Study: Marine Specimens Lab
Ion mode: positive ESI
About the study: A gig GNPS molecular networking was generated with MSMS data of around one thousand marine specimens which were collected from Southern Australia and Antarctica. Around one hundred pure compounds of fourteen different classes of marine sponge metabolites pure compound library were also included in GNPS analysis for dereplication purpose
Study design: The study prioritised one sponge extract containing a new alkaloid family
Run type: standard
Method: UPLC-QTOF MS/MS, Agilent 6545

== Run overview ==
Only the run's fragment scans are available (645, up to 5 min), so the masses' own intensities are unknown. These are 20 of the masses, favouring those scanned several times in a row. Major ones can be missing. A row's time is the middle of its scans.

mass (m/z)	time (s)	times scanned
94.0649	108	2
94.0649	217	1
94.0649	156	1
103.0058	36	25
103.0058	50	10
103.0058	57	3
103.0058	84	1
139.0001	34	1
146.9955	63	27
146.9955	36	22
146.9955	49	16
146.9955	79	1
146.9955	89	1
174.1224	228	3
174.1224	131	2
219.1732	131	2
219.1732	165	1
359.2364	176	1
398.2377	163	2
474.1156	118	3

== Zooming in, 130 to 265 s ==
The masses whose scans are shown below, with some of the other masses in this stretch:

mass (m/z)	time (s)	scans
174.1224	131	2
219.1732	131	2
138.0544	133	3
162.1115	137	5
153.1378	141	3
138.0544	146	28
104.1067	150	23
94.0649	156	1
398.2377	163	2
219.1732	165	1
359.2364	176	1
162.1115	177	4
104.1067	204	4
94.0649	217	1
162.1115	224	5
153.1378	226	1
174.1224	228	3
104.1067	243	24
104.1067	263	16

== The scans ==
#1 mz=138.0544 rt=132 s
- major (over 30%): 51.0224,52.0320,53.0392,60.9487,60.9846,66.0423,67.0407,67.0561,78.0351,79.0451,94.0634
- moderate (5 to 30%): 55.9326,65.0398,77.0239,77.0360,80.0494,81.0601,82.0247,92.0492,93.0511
Composition C7H8NO2+; not identified further. A better scan would help confirm this. Estimated probability 0.98.
Annotated peaks:
  51.0224: C4H3+ (loss of C3H5NO2)
  53.0392: C4H5+ (loss of C3H3NO2)
  65.0398: C5H5+ (loss of C2H3NO2)
  78.0351: C5H4N+ (loss of C2H4O2)
  92.0492: C6H6N+ (loss of CH2O2)

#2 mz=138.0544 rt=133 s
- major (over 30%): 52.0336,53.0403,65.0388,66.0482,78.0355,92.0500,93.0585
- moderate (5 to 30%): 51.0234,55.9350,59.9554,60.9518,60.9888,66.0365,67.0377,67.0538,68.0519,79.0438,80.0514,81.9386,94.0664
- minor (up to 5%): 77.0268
Composition C7H8NO2+; not identified further. A better scan would help confirm this. Some main peaks are unassigned, so the spectrum may be mixed.

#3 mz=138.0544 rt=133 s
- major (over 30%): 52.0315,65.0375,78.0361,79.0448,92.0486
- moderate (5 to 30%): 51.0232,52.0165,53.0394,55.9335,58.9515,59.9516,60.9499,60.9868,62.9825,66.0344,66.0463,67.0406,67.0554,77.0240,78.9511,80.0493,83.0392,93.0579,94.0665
Composition C7H8NO2+; not identified further. Estimated probability 1.00.
Annotated peaks:
  51.0232: C4H3+ (loss of C3H5NO2)
  53.0394: C4H5+ (loss of C3H3NO2)
  65.0375: C5H5+ (loss of C2H3NO2)
  66.0344: C4H4N+ (loss of C3H4O2)
  67.0554: C5H7+ (loss of C2HNO2)
  92.0486: C6H6N+ (loss of CH2O2)
  94.0665: C6H8N+ (loss of CO2)

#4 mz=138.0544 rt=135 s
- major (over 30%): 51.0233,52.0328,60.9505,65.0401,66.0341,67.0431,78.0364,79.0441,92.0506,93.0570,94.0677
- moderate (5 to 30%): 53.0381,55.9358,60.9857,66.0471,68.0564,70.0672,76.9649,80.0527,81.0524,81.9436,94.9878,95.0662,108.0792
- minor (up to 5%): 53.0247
Composition C7H8NO2+; not identified further. A better scan would help confirm this. Some main peaks are unassigned, so the spectrum may be mixed.

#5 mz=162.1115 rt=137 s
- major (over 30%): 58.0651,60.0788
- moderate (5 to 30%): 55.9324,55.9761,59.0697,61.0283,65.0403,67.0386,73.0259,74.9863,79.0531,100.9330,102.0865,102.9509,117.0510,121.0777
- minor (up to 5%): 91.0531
Composition C7H16NO3+; not identified further. Some main peaks are unassigned, so the spectrum may be mixed.

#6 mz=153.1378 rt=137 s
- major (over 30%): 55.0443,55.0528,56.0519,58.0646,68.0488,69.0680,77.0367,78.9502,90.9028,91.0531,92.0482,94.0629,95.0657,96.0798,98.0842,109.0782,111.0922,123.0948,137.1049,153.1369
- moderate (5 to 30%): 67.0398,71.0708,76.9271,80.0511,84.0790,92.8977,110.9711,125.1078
Composition C9H17N2+; not identified further. Some main peaks are unassigned, so the spectrum may be mixed.

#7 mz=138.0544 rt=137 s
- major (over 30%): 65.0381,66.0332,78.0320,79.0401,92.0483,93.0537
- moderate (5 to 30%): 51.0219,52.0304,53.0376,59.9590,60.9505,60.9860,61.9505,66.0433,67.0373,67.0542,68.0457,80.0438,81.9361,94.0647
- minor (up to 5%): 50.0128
Composition C7H8NO2+; not identified further. A better scan would help confirm this. Some main peaks are unassigned, so the spectrum may be mixed.

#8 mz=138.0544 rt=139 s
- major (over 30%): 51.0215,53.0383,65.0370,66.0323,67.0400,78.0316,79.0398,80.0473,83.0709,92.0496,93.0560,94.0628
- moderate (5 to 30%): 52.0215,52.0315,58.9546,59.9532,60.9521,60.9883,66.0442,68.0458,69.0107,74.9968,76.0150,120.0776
Composition C7H8NO2+; not identified further. A better scan would help confirm this. Some main peaks are unassigned, so the spectrum may be mixed.

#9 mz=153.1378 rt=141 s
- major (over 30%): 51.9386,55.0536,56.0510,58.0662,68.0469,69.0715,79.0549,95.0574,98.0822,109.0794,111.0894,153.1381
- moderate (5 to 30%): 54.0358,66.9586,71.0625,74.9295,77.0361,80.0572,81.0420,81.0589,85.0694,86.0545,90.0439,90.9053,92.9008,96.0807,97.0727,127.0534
Best ion formula, uncertain: C9H17N2+. Some main peaks are unassigned, so the spectrum may be mixed.

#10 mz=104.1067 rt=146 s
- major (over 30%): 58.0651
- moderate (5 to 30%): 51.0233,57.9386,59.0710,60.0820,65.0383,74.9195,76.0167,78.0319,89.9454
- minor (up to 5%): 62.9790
Likely Choline, C[N+](C)(C)CCO (C5H14NO, [M]+). A better scan would help confirm this. Estimated probability 0.80.
Annotated peaks:
  58.0651: C3H8N+ dimethyliminium
  60.0820: C3H10N+ protonated trimethylamine
Candidates for C5H14NO [M]+, with the chance of each:
  Choline, C[N+](C)(C)CCO 80%
  other 20%

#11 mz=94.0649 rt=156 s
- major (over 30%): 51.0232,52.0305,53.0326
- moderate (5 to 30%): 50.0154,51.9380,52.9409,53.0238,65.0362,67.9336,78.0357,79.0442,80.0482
Best ion formula, uncertain: C6H8N+. May be an in-source fragment. Estimated probability 0.80.
Annotated peaks:
  51.0232: C4H3+ (loss of C2H5N)
  80.0482: C5H6N+ (loss of CH2)

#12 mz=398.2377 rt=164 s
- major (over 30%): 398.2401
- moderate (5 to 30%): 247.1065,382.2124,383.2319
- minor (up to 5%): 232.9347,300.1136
Best ion formula, uncertain: C21H33N3NaO3+. Another ion of the same compound would help confirm this. Estimated probability 0.63.
Annotated peaks:
  382.2124: C20H29N3NaO3+ (loss of CH4)
  398.2401: precursor

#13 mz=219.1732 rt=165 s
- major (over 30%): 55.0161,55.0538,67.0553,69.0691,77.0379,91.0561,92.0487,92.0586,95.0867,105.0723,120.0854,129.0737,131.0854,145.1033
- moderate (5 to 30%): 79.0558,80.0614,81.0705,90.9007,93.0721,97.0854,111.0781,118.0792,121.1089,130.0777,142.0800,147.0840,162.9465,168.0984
Fragments with one fitting formula: 131.0854 C10H11+, 95.0867 C7H11+, 81.0705 C6H9+, 69.0691 C5H9+, 67.0553 C5H7+, 55.0538 C4H7+.

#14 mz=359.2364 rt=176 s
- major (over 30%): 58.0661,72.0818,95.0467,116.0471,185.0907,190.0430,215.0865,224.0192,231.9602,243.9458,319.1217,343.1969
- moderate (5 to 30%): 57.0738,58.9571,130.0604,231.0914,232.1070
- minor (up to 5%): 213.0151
Fragments with one fitting formula: 72.0818 C4H10N+, 58.0661 C3H8N+.

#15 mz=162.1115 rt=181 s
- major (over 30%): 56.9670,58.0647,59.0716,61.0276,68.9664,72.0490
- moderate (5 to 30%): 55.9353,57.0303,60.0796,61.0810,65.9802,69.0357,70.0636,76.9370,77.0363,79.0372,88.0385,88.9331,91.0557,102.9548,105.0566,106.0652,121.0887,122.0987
Composition C7H16NO3+; not identified further.

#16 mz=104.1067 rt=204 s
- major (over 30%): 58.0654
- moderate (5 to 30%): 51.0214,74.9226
Composition C5H14NO+; not identified further. Estimated probability 1.00.
Annotated peaks:
  58.0654: C3H8N+ (loss of C2H6O)

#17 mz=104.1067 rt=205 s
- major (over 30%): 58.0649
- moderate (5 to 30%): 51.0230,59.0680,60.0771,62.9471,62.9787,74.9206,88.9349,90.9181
Composition C5H14NO+; not identified further. A better scan would help confirm this. Estimated probability 0.98.
Annotated peaks:
  58.0649: C3H8N+ (loss of C2H6O)

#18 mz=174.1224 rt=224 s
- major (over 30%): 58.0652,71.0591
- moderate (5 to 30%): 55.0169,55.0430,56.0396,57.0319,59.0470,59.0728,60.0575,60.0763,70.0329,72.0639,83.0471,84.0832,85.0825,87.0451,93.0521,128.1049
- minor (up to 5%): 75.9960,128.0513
Best ion formula, uncertain: C7H16N3O2+. Estimated probability 0.83.
Annotated peaks:
  55.0169: C3H3O+
  58.0652: C3H8N+
  71.0591: C3H7N2+
  87.0451: C4H7O2+ (loss of C3H9N3)

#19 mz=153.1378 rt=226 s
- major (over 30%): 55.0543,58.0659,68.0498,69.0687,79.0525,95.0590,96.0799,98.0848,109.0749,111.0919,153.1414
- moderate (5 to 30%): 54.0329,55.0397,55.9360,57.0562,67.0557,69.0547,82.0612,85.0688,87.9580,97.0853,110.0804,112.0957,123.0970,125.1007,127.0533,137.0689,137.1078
Composition C9H17N2+; not identified further. A better scan would help confirm this. Estimated probability 0.98.
Annotated peaks:
  54.0329: C3H4N+ (loss of C6H13N)
  55.0543: C4H7+ (loss of C5H10N2)
  58.0659: C3H8N+ (loss of C6H9N)
  68.0498: C4H6N+ (loss of C5H11N)
  69.0687: C5H9+ (loss of C4H8N2)
  95.0590: C5H7N2+ (loss of C4H10)
  96.0799: C6H10N+ (loss of C3H7N)
  109.0749: C6H9N2+ (loss of C3H8)
  111.0919: C6H11N2+ (loss of C3H6)
  137.1078: C8H13N2+ (loss of CH4)

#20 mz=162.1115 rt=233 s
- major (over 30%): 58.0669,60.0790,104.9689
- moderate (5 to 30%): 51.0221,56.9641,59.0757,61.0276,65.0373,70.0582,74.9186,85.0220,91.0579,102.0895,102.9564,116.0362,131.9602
Best ion formula, uncertain: C7H16NO3+. Some main peaks are unassigned, so the spectrum may be mixed.

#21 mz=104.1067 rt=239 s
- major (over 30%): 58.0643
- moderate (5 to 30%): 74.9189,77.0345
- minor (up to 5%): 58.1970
Composition C5H14NO+; not identified further. Estimated probability 1.00. Likely class: Organonitrogen compounds.
Annotated peaks:
  58.0643: C3H8N+ (loss of C2H6O)

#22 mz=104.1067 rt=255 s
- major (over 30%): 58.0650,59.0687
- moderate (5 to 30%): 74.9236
Composition C5H14NO+; not identified further. Estimated probability 1.00. Likely class: Organonitrogen compounds.
Annotated peaks:
  58.0650: C3H8N+ (loss of C2H6O)

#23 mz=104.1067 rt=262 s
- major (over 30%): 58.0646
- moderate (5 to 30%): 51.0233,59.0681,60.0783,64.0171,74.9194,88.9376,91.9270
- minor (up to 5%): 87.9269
Composition C5H14NO+; not identified further. A better scan would help confirm this. Estimated probability 0.98.
Annotated peaks:
  58.0646: C3H8N+ (loss of C2H6O)

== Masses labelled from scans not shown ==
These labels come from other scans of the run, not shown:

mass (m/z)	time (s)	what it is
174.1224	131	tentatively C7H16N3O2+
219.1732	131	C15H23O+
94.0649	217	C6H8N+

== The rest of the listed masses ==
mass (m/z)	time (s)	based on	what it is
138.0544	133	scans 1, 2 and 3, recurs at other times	probably C7H8NO2+ (perhaps background, or a peak's tail)
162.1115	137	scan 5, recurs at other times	probably C7H16NO3+ (the spectrum may be mixed) (perhaps background, or a peak's tail)
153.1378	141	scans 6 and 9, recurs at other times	probably C9H17N2+ (the spectrum may be mixed) (perhaps background, or a peak's tail)
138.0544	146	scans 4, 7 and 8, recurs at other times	probably C7H8NO2+ (the spectrum may be mixed) (perhaps background, or a peak's tail)
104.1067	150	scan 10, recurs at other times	likely Choline, C5H14NO [M]+ (perhaps background, or a peak's tail)
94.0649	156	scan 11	tentatively C6H8N+
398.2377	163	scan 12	tentatively C21H33N3NaO3+
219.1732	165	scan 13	no label
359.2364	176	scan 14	no label
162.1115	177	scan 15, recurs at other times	probably C7H16NO3+ (perhaps background, or a peak's tail)
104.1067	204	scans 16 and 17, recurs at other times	C5H14NO+ (perhaps background, or a peak's tail)
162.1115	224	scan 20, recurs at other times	tentatively C7H16NO3+ (the spectrum may be mixed) (perhaps background, or a peak's tail)
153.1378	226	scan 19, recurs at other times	probably C9H17N2+ (perhaps background, or a peak's tail)
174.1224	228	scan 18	tentatively C7H16N3O2+
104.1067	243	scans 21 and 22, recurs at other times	C5H14NO+ (perhaps background, or a peak's tail)
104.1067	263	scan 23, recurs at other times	probably C5H14NO+ (perhaps background, or a peak's tail)